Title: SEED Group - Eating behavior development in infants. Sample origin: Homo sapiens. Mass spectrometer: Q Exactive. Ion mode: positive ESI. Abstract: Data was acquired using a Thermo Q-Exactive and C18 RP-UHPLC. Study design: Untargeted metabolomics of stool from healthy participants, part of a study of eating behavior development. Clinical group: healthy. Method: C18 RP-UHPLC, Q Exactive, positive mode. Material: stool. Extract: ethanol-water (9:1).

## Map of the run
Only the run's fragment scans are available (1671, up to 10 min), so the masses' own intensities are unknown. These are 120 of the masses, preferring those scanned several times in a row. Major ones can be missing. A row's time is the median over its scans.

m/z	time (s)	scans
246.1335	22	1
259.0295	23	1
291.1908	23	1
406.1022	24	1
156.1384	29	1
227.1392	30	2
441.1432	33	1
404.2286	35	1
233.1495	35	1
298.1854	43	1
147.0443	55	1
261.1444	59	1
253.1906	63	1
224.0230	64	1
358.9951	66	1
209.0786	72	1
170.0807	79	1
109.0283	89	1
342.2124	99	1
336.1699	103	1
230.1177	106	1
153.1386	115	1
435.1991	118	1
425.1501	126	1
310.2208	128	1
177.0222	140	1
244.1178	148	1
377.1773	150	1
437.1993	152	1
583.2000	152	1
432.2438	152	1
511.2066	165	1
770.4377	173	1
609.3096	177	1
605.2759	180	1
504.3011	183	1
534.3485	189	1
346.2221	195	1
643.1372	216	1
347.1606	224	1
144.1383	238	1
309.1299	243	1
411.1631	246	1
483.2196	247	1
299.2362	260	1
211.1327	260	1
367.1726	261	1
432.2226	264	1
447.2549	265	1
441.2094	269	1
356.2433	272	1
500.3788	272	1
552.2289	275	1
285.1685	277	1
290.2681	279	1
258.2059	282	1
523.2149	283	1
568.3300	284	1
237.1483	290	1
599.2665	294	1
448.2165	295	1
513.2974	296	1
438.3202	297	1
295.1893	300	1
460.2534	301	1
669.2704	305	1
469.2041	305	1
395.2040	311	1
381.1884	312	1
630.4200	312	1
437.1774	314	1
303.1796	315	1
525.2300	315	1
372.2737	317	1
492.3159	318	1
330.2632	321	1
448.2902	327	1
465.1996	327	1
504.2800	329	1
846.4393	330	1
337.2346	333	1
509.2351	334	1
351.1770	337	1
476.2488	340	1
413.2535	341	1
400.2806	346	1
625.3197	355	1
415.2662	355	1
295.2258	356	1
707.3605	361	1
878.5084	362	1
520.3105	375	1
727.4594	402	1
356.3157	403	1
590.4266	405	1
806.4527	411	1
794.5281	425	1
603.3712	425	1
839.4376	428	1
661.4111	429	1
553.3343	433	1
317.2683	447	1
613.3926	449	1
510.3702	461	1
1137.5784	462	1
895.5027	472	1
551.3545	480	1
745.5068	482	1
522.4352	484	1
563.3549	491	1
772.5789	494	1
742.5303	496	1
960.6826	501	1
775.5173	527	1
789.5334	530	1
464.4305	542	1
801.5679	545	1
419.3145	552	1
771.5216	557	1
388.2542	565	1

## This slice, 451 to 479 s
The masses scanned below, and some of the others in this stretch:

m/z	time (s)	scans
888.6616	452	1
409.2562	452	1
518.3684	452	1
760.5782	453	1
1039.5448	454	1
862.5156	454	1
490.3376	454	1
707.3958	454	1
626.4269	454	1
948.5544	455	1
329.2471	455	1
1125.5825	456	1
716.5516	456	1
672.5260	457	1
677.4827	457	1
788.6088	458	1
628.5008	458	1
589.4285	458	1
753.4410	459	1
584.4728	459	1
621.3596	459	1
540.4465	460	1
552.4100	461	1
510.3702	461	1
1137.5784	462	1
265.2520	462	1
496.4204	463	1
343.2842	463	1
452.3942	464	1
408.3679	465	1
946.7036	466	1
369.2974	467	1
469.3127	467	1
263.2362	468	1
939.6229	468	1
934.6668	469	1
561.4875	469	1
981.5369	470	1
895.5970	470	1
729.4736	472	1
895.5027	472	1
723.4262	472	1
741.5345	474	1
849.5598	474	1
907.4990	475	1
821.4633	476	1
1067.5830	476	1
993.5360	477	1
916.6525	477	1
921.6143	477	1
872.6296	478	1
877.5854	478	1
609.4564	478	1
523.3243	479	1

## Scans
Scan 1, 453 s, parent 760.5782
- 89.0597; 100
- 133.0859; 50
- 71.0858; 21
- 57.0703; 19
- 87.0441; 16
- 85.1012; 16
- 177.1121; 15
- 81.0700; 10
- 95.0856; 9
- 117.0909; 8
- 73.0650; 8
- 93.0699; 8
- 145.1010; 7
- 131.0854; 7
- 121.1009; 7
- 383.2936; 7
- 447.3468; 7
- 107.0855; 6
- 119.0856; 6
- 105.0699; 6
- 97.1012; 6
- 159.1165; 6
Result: Ion C38H82NO13+, likely [M+NH4]+ of C38H78O13; structure open. Confidence 0.94. Class: Organooxygen compounds.
Possible structures for C38H78O13 [M+NH4]+ (probability):
CCCCCCCCCCCCCCOCCOCCOCCOCCOCCOCCOCCOCCOCCOCCOCCOCCO: 0.52
something else: 0.48
Peaks:
57.0703 C4H9+
71.0858 C5H11+
73.0650 C4H9O+
81.0700 C6H9+
85.1012 C6H13+
87.0441 C4H7O2+
89.0597 C4H9O2+
93.0699 C7H9+
95.0856 C7H11+
97.1012 C7H13+
105.0699 C8H9+
107.0855 C8H11+
117.0909 C6H13O2+
119.0856 C9H11+
121.1009 C9H13+
131.0854 C10H11+
145.1010 C11H13+
159.1165 C12H15+
177.1121 C8H17O4+
383.2936 C26H39O2+

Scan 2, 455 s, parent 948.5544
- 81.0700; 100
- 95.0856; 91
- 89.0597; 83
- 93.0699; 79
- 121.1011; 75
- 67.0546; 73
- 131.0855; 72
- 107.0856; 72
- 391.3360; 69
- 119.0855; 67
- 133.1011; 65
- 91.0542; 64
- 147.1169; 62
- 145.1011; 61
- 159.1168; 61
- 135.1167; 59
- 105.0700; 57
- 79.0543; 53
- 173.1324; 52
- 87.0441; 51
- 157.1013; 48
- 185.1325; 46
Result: Ion C47H82NO18+, likely [M+NH4]+ of C47H78O18; structure open. Confidence 0.81.
Peaks:
67.0546 C5H7+
79.0543 C6H7+
81.0700 C6H9+
87.0441 C4H7O2+
89.0597 C4H9O2+
91.0542 C7H7+
93.0699 C7H9+
95.0856 C7H11+
105.0700 C8H9+
107.0856 C8H11+
119.0855 C9H11+
121.1011 C9H13+
131.0855 C10H11+
135.1167 C10H15+
145.1011 C11H13+
147.1169 C11H15+
157.1013 C12H13+
159.1168 C12H15+
173.1324 C13H17+
185.1325 C14H17+
391.3360 C29H43+

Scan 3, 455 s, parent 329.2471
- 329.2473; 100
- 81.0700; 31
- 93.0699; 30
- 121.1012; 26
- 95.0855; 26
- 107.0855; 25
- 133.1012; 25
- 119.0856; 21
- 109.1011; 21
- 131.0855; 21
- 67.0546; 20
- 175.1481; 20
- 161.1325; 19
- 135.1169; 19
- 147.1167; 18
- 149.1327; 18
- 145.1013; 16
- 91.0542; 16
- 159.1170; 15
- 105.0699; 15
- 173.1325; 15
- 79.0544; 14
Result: Composition C22H33O2+; not identified further. Confidence 1.00. Class: Fatty Acyls.
Peaks:
67.0546 C5H7+
79.0544 C6H7+
81.0700 C6H9+
91.0542 C7H7+
93.0699 C7H9+
95.0855 C7H11+
105.0699 C8H9+
107.0855 C8H11+
109.1011 C8H13+
119.0856 C9H11+
121.1012 C9H13+
131.0855 C10H11+ (loss of C12H22O2)
135.1169 C10H15+ (loss of C12H18O2)
145.1013 C11H13+ (loss of C11H20O2)
147.1167 C11H15+ (loss of C11H18O2)
149.1327 C11H17+ (loss of C11H16O2)
159.1170 C12H15+ (loss of C10H18O2)
161.1325 C12H17+ (loss of C10H16O2)
173.1325 C13H17+ (loss of C9H16O2)
175.1481 C13H19+ (loss of C9H14O2)
329.2473 C22H33O2+ (precursor)

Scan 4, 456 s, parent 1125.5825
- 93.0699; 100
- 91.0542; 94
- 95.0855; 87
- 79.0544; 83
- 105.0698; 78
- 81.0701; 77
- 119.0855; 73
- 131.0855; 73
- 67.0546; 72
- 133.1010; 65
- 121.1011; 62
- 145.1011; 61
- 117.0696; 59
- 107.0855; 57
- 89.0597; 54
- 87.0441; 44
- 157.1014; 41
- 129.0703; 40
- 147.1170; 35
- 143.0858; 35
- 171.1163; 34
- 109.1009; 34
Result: By mass alone: 171.1163 C13H15+, 157.1014 C12H13+, 147.1170 C11H15+, 145.1011 C11H13+, 143.0858 C11H11+, 131.0855 C10H11+, 129.0703 C10H9+, 121.1011 C9H13+, 119.0855 C9H11+, 117.0696 C9H9+, 109.1009 C8H13+, 107.0855 C8H11+, 105.0698 C8H9+, 95.0855 C7H11+, 93.0699 C7H9+, 91.0542 C7H7+, 89.0597 C4H9O2+, 87.0441 C4H7O2+, 81.0701 C6H9+, 79.0544 C6H7+, 67.0546 C5H7+. Commonly read as 91.0542 (benzyl or tropylium), 89.0597 (polyethylene glycol unit), though other structures fit. Formula: undetermined. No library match.

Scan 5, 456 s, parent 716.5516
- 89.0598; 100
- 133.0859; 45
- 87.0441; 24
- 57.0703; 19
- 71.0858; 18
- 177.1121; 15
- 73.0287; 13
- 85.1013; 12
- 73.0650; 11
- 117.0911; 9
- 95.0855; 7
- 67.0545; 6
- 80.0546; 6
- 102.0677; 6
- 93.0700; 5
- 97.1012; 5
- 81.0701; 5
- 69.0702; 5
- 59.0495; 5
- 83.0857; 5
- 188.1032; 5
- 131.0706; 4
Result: Ion C36H78NO12+, likely [M+NH4]+ of C36H74O12; structure open. Confidence 0.75.
Possible structures for C36H74O12 [M+NH4]+ (probability):
CCCCCCCCCCCCCCOCCOCCOCCOCCOCCOCCOCCOCCOCCOCCOCCO: 0.38
CCCCCCCCCCCCOCC(CC)OCCOCCOCCOCCOCCOCCOCCOCCOCCOCCO: 0.07
CCCCCCCCCCCCOCCCCOCCOCCOCCOCCOCCOCCOCCOCCOCCOCCO: 0.04
CCCCCCCCOCCOCCOCCOCCOCCOCCOCCOCCOCCOCCOCCOCCCCCC: 0.03
something else: 0.48
Peaks:
57.0703 C4H9+
59.0495 C3H7O+
67.0545 C5H7+
69.0702 C5H9+
71.0858 C5H11+
73.0287 C3H5O2+
73.0650 C4H9O+
81.0701 C6H9+
83.0857 C6H11+
85.1013 C6H13+
87.0441 C4H7O2+
89.0598 C4H9O2+
93.0700 C7H9+
95.0855 C7H11+
97.1012 C7H13+
117.0911 C6H13O2+
131.0706 C6H11O3+
177.1121 C8H17O4+

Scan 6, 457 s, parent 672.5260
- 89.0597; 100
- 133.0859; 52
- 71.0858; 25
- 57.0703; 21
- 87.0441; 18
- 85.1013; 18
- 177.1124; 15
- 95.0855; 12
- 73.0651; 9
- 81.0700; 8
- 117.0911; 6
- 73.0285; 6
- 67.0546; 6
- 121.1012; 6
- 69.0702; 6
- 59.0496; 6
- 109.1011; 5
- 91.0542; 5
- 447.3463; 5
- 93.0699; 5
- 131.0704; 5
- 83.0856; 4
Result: [M+NH4]+ of C34H70O11; a weak lead is CCCCCCCCCCCCCCOCCOCCOCCOCCOCCOCCOCCOCCOCCOCCO or something close to it. Confidence 0.57. Class: Organooxygen compounds.
Peaks:
57.0703 C4H9+
59.0496 C3H7O+
67.0546 C5H7+
69.0702 C5H9+
71.0858 C5H11+
73.0285 C3H5O2+
73.0651 C4H9O+
81.0700 C6H9+
83.0856 C6H11+
85.1013 C6H13+
87.0441 C4H7O2+
89.0597 C4H9O2+
91.0542 C7H7+
93.0699 C7H9+
95.0855 C7H11+
109.1011 C8H13+
117.0911 C6H13O2+
121.1012 C9H13+
131.0704 C6H11O3+
177.1124 C8H17O4+

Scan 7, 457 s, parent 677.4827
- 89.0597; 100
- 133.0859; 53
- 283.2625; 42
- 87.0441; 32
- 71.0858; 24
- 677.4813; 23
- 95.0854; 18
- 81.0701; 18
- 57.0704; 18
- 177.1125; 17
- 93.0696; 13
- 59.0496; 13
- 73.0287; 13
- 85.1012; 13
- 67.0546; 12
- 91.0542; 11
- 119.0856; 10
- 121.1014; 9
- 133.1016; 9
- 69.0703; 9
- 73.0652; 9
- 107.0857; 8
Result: Appears at about the same time as scan 6, and together they fit one molecule, C34H70O11, as [M+NH4]+ there and [M+Na]+ here. That would make the ion C34H70NaO11+.
Peaks:
57.0704 C4H9+
59.0496 C3H7O+
67.0546 C5H7+
69.0703 C5H9+
71.0858 C5H11+
73.0287 C3H5O2+
73.0652 C4H9O+
81.0701 C6H9+
85.1012 C6H13+
87.0441 C4H7O2+
89.0597 C4H9O2+
91.0542 C7H7+
93.0696 C7H9+
95.0854 C7H11+
107.0857 C8H11+
119.0856 C9H11+
121.1014 C9H13+
177.1125 C8H17O4+
283.2625 C18H35O2+
677.4813 C34H70NaO11+ (precursor)

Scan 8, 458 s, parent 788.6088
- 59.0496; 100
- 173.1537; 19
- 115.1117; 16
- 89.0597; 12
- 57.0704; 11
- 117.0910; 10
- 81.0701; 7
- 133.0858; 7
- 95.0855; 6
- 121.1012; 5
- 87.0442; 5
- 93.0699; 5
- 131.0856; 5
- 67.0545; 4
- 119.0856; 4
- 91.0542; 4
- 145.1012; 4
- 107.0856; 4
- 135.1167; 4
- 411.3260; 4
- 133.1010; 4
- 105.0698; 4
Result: Ion C40H86NO13+, likely [M+NH4]+ of C40H82O13; structure open. Confidence 0.82. Class: Organooxygen compounds.
Possible structures for C40H82O13 [M+NH4]+ (probability):
CCCCOCC(C)OCC(C)OCC(C)OCC(C)OCC(C)OCC(C)OCC(C)OCC(C)OCC(C)OCC(C)OCC(C)OCC(C)O: 0.40
CCCCOC(C)COC(C)COC(C)COC(C)COC(C)COC(C)COC(C)COC(C)COC(C)COC(C)COC(C)COC(C)CO: 0.26
something else: 0.34
Peaks:
57.0704 C4H9+
59.0496 C3H7O+
67.0545 C5H7+
81.0701 C6H9+
87.0442 C4H7O2+
89.0597 C4H9O2+
91.0542 C7H7+
93.0699 C7H9+
95.0855 C7H11+
115.1117 C7H15O+
117.0910 C6H13O2+
119.0856 C9H11+
121.1012 C9H13+
131.0856 C10H11+
173.1537 C10H21O2+

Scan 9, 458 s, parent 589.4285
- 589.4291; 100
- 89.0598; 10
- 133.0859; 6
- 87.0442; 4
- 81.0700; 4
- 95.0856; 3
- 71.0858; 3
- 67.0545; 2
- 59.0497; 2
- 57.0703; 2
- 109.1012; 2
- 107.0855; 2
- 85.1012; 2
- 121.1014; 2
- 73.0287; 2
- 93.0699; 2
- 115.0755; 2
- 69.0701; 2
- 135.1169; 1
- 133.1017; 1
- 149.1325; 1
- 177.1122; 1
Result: Ion C30H62NaO9+, likely [M+Na]+ of C30H62O9; structure open. This ion alone may not settle the call. Confidence 0.74.
Peaks:
57.0703 C4H9+
59.0497 C3H7O+
67.0545 C5H7+
69.0701 C5H9+
71.0858 C5H11+
73.0287 C3H5O2+
81.0700 C6H9+
85.1012 C6H13+
87.0442 C4H7O2+
89.0598 C4H9O2+
93.0699 C7H9+
95.0856 C7H11+
107.0855 C8H11+
109.1012 C8H13+
115.0755 C6H11O2+
121.1014 C9H13+
135.1169 C10H15+
149.1325 C11H17+
177.1122 C8H17O4+
589.4291 C30H62NaO9+ (precursor)

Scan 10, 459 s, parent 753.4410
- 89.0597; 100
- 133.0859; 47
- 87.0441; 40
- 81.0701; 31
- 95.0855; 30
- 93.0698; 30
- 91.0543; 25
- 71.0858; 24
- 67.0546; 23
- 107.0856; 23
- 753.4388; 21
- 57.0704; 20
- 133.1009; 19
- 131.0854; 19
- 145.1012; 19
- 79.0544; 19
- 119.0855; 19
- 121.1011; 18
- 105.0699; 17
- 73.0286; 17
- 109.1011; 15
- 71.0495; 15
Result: Tentative formulas, best first: C40H65O13+, score 0.69. If right, neutral C40H64O13, [M+H]+. Assuming C40H65O13+: fragments: 145.1012 C11H13+, 131.0854 C10H11+, 121.1011 C9H13+, 119.0855 C9H11+, 109.1011 C8H13+, 107.0856 C8H11+, 105.0699 C8H9+, 95.0855 C7H11+, 93.0698 C7H9+, 91.0543 C7H7+, 89.0597 C4H9O2+, 87.0441 C4H7O2+, 81.0701 C6H9+, 79.0544 C6H7+, 73.0286 C3H5O2+, 71.0858 C5H11+, 71.0495 C4H7O+, 67.0546 C5H7+, 57.0704 C4H9+. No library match.

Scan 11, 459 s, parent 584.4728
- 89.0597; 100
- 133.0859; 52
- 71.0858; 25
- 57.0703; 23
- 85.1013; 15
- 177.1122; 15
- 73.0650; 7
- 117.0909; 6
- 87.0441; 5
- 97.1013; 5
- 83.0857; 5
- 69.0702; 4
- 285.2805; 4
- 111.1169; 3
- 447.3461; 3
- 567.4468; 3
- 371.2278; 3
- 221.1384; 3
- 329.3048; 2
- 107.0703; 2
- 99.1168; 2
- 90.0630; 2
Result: Elutes with scan 9, and together they fit one molecule, C30H62O9, as [M+Na]+ there and [M+NH4]+ here. [M+NH4]+ of C30H62O9; a weak lead is CCCCCCCCCCCCCCOCCOCCOCCOCCOCCOCCOCCOCCO or something close to it. Confidence 0.50. Class: Organooxygen compounds.
Peaks:
57.0703 C4H9+
69.0702 C5H9+
71.0858 C5H11+
73.0650 C4H9O+
83.0857 C6H11+
85.1013 C6H13+
87.0441 C4H7O2+
89.0597 C4H9O2+
97.1013 C7H13+
117.0909 C6H13O2+
177.1122 C8H17O4+

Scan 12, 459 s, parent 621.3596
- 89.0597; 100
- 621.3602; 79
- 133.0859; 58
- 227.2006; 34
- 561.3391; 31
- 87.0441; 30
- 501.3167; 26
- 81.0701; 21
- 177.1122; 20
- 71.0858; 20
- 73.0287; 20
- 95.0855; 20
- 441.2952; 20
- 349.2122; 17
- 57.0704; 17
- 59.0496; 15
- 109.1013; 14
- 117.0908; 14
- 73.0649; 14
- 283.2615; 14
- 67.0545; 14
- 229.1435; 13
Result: Precursor loses C2H4O2 to 561.3391, C6H12O6 to 441.2952. By mass alone: 109.1013 C8H13+, 95.0855 C7H11+, 89.0597 C4H9O2+, 87.0441 C4H7O2+, 81.0701 C6H9+, 73.0649 C4H9O+, 73.0287 C3H5O2+, 71.0858 C5H11+, 67.0545 C5H7+, 59.0496 C3H7O+, 57.0704 C4H9+. Commonly read as 89.0597 (polyethylene glycol unit), though other structures fit. Tentative formulas, best first: C29H53N2O12+, score 0.16. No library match.

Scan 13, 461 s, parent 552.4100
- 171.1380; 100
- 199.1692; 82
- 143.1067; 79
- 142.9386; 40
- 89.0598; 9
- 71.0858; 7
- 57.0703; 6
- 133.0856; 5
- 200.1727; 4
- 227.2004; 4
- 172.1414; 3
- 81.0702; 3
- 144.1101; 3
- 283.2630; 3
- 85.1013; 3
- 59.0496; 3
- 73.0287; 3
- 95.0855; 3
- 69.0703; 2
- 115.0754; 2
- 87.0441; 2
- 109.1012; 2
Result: [M+NH4]+ of C28H54O9; a weak lead is CCCCCCCC(=O)OCCOCCOCCOCCOCCOCCOC(=O)CCCCCCC or something close to it. Confidence 0.51.
Possible structures for C28H54O9 [M+NH4]+ (probability):
CCCCCCCC(=O)OCCOCCOCCOCCOCCOCCOC(=O)CCCCCCC: 0.42
CCCCCCCCCC(=O)OCCOCCOCCOCCOCCOCCOC(=O)CCCCC: 0.30
CCCCCCCC(=O)OCCOCCOCCOCCOCCOCCOC(=O)C(CC)CCCC: 0.05
something else: 0.23
Peaks:
57.0703 C4H9+
71.0858 C5H11+
89.0598 C4H9O2+
143.1067 C8H15O2+
171.1380 C10H19O2+
199.1692 C12H23O2+

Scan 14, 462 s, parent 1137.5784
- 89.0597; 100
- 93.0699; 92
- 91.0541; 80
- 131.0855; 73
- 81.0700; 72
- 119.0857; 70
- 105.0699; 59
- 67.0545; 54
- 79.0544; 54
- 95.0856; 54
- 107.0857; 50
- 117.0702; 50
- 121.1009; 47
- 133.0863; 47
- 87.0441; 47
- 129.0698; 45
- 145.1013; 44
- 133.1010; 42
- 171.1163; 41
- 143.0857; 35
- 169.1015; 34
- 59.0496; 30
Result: By mass alone: 171.1163 C13H15+, 169.1015 C13H13+, 145.1013 C11H13+, 143.0857 C11H11+, 131.0855 C10H11+, 129.0698 C10H9+, 121.1009 C9H13+, 119.0857 C9H11+, 117.0702 C9H9+, 107.0857 C8H11+, 105.0699 C8H9+, 95.0856 C7H11+, 93.0699 C7H9+, 91.0541 C7H7+, 89.0597 C4H9O2+, 87.0441 C4H7O2+, 81.0700 C6H9+, 79.0544 C6H7+, 67.0545 C5H7+, 59.0496 C3H7O+. Commonly read as 91.0541 (benzyl or tropylium), 89.0597 (polyethylene glycol unit), though other structures fit. Formula: undetermined. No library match.

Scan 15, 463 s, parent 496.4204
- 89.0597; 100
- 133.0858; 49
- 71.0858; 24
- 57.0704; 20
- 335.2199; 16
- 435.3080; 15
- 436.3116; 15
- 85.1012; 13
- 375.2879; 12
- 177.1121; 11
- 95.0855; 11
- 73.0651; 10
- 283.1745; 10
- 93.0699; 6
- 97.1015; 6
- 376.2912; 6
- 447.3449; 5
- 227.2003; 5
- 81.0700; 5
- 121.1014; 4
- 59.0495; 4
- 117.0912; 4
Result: [M+NH4]+ of C26H54O7; a weak lead is 3,6,9,12,15,18-Hexaoxadotriacontan-1-ol, CCCCCCCCCCCCCCOCCOCCOCCOCCOCCOCCO or something close to it. Confidence 0.55. Class: Organooxygen compounds.
Peaks:
57.0704 C4H9+
59.0495 C3H7O+
71.0858 C5H11+
73.0651 C4H9O+
81.0700 C6H9+
85.1012 C6H13+
93.0699 C7H9+
95.0855 C7H11+
97.1015 C7H13+
121.1014 C9H13+
227.2003 C14H27O2+
283.1745 C12H27O7+

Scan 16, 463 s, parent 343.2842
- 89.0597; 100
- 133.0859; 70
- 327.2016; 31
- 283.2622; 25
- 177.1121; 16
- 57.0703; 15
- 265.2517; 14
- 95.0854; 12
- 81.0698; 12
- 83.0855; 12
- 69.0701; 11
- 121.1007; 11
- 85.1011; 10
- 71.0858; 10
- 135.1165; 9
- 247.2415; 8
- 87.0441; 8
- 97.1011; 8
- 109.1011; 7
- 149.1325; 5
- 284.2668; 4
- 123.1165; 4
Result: [M+H]+ of C20H38O4; a weak lead is 9-acetyloxyoctadecanoic acid, CCCCCCCCCC(CCCCCCCC(=O)O)OC(C)=O or something close to it. Confidence 0.51.
Possible structures for C20H38O4 [M+H]+ (probability):
9-acetyloxyoctadecanoic acid, CCCCCCCCCC(CCCCCCCC(=O)O)OC(C)=O: 0.10
10-acetyloxyoctadecanoic acid, CCCCCCCCC(CCCCCCCCC(=O)O)OC(C)=O: 0.05
8-acetyloxyoctadecanoic acid, CCCCCCCCCCC(CCCCCCC(=O)O)OC(C)=O: 0.04
something else: 0.81
Peaks:
57.0703 C4H9+
69.0701 C5H9+
71.0858 C5H11+
81.0698 C6H9+
83.0855 C6H11+
85.1011 C6H13+
87.0441 C4H7O2+
95.0854 C7H11+
97.1011 C7H13+
109.1011 C8H13+
121.1007 C9H13+
123.1165 C9H15+
135.1165 C10H15+
149.1325 C11H17+
247.2415 C18H31+
265.2517 C18H33O+ (loss of C2H6O3)
283.2622 C18H35O2+ (loss of C2H4O2)

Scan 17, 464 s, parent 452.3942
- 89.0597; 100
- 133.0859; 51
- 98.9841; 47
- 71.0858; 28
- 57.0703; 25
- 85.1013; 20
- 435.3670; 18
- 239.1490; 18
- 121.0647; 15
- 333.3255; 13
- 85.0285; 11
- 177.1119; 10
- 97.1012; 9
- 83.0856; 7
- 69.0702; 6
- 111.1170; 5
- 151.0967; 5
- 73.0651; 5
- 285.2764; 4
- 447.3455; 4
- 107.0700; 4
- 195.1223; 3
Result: [M+NH4]+ of C24H50O6; a weak lead is CCCCCCCCCCCCCCOCCOCCOCCOCCOCCO or something close to it. Confidence 0.53. Class: Organooxygen compounds.
Peaks:
57.0703 C4H9+
69.0702 C5H9+
71.0858 C5H11+
73.0651 C4H9O+
83.0856 C6H11+
85.0285 C4H5O2+
85.1013 C6H13+
97.1012 C7H13+
111.1170 C8H15+
121.0647 C8H9O+
151.0967 C6H15O4+
239.1490 C10H23O6+
435.3670 C24H51O6+ (loss of NH3)

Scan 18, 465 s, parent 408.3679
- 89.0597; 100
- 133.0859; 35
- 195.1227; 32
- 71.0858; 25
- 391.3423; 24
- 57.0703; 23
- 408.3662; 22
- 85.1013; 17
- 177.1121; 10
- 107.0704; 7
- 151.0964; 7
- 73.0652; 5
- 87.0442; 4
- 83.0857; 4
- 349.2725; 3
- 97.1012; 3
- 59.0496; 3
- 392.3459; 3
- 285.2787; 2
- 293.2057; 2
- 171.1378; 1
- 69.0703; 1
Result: [M+NH4]+ of C22H46O5; a weak lead is 2-[2-[2-(2-tetradecoxyethoxy)ethoxy]ethoxy]ethanol, CCCCCCCCCCCCCCOCCOCCOCCOCCO or something close to it. Confidence 0.69. Class: Organooxygen compounds.
Peaks:
57.0703 C4H9+
71.0858 C5H11+
73.0652 C4H9O+
85.1013 C6H13+
107.0704 C4H11O3+
151.0964 C6H15O4+
195.1227 C8H19O5+
391.3423 C22H47O5+ (loss of NH3)
408.3662 C22H50NO5+ (precursor)

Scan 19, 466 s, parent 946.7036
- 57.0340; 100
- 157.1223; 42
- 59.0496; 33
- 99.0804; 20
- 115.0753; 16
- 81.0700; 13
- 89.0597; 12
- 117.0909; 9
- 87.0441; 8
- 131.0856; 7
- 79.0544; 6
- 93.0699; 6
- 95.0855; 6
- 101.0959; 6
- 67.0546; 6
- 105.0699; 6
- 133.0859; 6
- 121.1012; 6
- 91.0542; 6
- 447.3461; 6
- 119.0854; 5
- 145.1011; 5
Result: By mass alone: 157.1223 C9H17O2+, 131.0856 C10H11+, 121.1012 C9H13+, 119.0854 C9H11+, 115.0753 C6H11O2+, 105.0699 C8H9+, 99.0804 C6H11O+, 95.0855 C7H11+, 93.0699 C7H9+, 91.0542 C7H7+, 89.0597 C4H9O2+, 87.0441 C4H7O2+, 81.0700 C6H9+, 79.0544 C6H7+, 67.0546 C5H7+, 59.0496 C3H7O+, 57.0340 C3H5O+. Formula: undetermined. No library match.

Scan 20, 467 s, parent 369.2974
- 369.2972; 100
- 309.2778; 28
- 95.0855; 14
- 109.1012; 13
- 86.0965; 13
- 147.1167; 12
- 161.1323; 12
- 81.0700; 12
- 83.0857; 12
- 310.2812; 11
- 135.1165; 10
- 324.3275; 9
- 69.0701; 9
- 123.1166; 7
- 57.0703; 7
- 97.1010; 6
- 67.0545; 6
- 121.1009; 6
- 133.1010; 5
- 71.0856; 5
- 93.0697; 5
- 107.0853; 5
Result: Precursor loses C2H4O2 to 309.2778. By mass alone: 161.1323 C12H17+, 147.1167 C11H15+, 135.1165 C10H15+, 123.1166 C9H15+, 121.1009 C9H13+, 109.1012 C8H13+, 107.0853 C8H11+, 97.1010 C7H13+, 95.0855 C7H11+, 93.0697 C7H9+, 86.0965 C5H12N+, 83.0857 C6H11+, 81.0700 C6H9+, 71.0856 C5H11+, 69.0701 C5H9+, 67.0545 C5H7+, 57.0703 C4H9+. Commonly read as 86.0965 (leucine or isoleucine immonium), though other structures fit. Formula: undetermined. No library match.

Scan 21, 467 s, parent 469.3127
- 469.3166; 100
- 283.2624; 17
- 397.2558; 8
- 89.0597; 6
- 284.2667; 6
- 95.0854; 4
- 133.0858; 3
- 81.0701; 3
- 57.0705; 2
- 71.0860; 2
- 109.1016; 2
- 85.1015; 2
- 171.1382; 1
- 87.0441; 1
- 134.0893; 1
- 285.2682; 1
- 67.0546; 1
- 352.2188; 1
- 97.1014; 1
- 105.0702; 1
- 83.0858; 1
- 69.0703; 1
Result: By mass alone: 171.1382 C10H19O2+, 109.1016 C8H13+, 95.0854 C7H11+, 89.0597 C4H9O2+, 85.1015 C6H13+, 81.0701 C6H9+, 71.0860 C5H11+, 57.0705 C4H9+. Commonly read as 89.0597 (polyethylene glycol unit), though other structures fit. Tentative formulas, best first: C24H46NaO7+, score 0.14. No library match.

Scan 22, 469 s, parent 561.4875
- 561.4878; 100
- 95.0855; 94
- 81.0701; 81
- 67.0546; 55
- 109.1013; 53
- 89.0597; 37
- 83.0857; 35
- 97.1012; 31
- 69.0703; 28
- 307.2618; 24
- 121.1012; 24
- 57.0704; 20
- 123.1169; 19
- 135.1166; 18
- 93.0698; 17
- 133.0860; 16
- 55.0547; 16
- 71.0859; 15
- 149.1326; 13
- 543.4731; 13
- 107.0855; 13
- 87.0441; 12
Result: Composition C36H65O4+; not identified further. Confidence 1.00.
Peaks:
55.0547 C4H7+
57.0704 C4H9+
67.0546 C5H7+
69.0703 C5H9+
71.0859 C5H11+
81.0701 C6H9+
83.0857 C6H11+
87.0441 C4H7O2+
93.0698 C7H9+
95.0855 C7H11+
97.1012 C7H13+
107.0855 C8H11+
109.1013 C8H13+
121.1012 C9H13+
123.1169 C9H15+
135.1166 C10H15+
149.1326 C11H17+
307.2618 C20H35O2+
561.4878 C36H65O4+ (precursor)

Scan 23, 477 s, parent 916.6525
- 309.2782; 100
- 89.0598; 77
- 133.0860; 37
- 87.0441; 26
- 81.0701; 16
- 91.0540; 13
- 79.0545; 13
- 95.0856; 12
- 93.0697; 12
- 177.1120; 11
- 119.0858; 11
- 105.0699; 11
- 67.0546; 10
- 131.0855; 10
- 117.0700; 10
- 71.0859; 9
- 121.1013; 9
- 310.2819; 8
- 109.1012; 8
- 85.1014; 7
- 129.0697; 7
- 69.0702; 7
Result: [M+NH4]+ of C46H90O16; probably CCCCCCCCC=CCCCCCCCC(=O)OCCOCCOCCOCCOCCOCCOCCOCCOCCOCCOCCOCCOCCOCCO or a near isomer. Confidence 0.72.
Peaks:
67.0546 C5H7+
69.0702 C5H9+
71.0859 C5H11+
79.0545 C6H7+
81.0701 C6H9+
85.1014 C6H13+
87.0441 C4H7O2+
89.0598 C4H9O2+
91.0540 C7H7+
93.0697 C7H9+
95.0856 C7H11+
105.0699 C8H9+
109.1012 C8H13+
117.0700 C9H9+
119.0858 C9H11+
121.1013 C9H13+
129.0697 C10H9+
131.0855 C10H11+
177.1120 C8H17O4+
309.2782 C20H37O2+

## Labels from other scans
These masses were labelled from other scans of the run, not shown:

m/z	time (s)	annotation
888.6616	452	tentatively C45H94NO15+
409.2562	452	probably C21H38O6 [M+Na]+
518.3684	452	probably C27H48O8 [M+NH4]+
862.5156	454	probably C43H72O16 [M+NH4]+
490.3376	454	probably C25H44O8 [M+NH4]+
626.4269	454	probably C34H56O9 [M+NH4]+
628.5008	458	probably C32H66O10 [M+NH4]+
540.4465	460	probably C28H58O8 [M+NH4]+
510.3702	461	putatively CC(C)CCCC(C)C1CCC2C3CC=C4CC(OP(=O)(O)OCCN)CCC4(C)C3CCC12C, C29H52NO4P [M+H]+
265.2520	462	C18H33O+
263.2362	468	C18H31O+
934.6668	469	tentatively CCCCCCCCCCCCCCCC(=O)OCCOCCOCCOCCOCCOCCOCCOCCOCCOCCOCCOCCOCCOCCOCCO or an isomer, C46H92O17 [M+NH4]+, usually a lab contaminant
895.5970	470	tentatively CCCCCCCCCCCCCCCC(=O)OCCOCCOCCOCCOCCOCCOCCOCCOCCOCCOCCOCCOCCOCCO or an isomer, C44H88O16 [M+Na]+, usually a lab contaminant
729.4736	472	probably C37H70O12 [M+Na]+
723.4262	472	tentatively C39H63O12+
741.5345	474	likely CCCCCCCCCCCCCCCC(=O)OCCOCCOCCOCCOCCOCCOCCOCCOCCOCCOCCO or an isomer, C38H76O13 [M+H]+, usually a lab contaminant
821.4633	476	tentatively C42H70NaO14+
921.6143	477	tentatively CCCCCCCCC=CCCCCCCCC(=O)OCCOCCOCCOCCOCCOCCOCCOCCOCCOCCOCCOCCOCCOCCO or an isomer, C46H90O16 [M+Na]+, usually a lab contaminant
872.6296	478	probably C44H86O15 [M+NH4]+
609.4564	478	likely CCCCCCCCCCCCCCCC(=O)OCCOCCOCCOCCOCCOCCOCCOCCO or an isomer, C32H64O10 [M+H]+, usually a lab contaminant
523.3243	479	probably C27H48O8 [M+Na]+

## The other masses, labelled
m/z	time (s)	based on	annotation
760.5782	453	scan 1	probably C38H78O13 [M+NH4]+
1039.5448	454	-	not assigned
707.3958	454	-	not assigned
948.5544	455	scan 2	probably C47H78O18 [M+NH4]+
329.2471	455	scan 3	C22H33O2+
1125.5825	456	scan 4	not assigned
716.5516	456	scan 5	probably C36H74O12 [M+NH4]+
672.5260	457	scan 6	tentatively CCCCCCCCCCCCCCOCCOCCOCCOCCOCCOCCOCCOCCOCCOCCO or an isomer, C34H70O11 [M+NH4]+, usually a lab contaminant
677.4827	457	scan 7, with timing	probably [M+Na]+ of the molecule that gives 672.5260 (C34H70O11), usually a lab contaminant
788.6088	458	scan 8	probably C40H82O13 [M+NH4]+
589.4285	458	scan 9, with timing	probably [M+Na]+ of the molecule that gives 584.4728 (tentatively CCCCCCCCCCCCCCOCCOCCOCCOCCOCCOCCOCCOCCO or an isomer), usually a lab contaminant
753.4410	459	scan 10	not assigned
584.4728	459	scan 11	tentatively CCCCCCCCCCCCCCOCCOCCOCCOCCOCCOCCOCCOCCO or an isomer, C30H62O9 [M+NH4]+, usually a lab contaminant
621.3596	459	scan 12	not assigned
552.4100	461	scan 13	tentatively CCCCCCCC(=O)OCCOCCOCCOCCOCCOCCOC(=O)CCCCCCC or an isomer, C28H54O9 [M+NH4]+, usually a lab contaminant
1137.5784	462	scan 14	not assigned
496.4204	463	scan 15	tentatively 3,6,9,12,15,18-Hexaoxadotriacontan-1-ol or an isomer, C26H54O7 [M+NH4]+, usually a lab contaminant
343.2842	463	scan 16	tentatively 9-acetyloxyoctadecanoic acid or an isomer, C20H38O4 [M+H]+
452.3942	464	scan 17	tentatively CCCCCCCCCCCCCCOCCOCCOCCOCCOCCO or an isomer, C24H50O6 [M+NH4]+, usually a lab contaminant
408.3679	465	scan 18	tentatively 2-[2-[2-(2-tetradecoxyethoxy)ethoxy]ethoxy]ethanol or an isomer, C22H46O5 [M+NH4]+, usually a lab contaminant
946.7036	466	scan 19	not assigned
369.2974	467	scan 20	not assigned
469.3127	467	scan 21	not assigned
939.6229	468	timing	probably [M+Na]+ of the molecule that gives 934.6668 (C46H92O17), usually a lab contaminant
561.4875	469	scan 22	C36H65O4+
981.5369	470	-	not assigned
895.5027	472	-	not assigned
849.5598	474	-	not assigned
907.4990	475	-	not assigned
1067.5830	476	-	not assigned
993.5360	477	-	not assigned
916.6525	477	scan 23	likely CCCCCCCCC=CCCCCCCCC(=O)OCCOCCOCCOCCOCCOCCOCCOCCOCCOCCOCCOCCOCCOCCO or an isomer, C46H90O16 [M+NH4]+, usually a lab contaminant
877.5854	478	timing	probably [M+Na]+ of the molecule that gives 872.6296 (C44H86O15)

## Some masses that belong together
- At 457 s, 2 masses probably come from one molecule, tentatively CCCCCCCCCCCCCCOCCOCCOCCOCCOCCOCCOCCOCCOCCOCCO or an isomer (C34H70O11), usually a lab contaminant: 672.5260 [M+NH4]+ and 677.4827 [M+Na]+.
- At 459 s, 2 masses probably come from one molecule, tentatively CCCCCCCCCCCCCCOCCOCCOCCOCCOCCOCCOCCOCCO or an isomer (C30H62O9), usually a lab contaminant: 584.4728 [M+NH4]+ and 589.4285 [M+Na]+.
- At 469 s, 2 masses probably come from one molecule, tentatively CCCCCCCCCCCCCCCC(=O)OCCOCCOCCOCCOCCOCCOCCOCCOCCOCCOCCOCCOCCOCCOCCO or an isomer (C46H92O17), usually a lab contaminant: 934.6668 [M+NH4]+ and 939.6229 [M+Na]+.
- At 478 s, 2 masses probably come from one molecule, C44H86O15: 872.6296 [M+NH4]+ and 877.5854 [M+Na]+.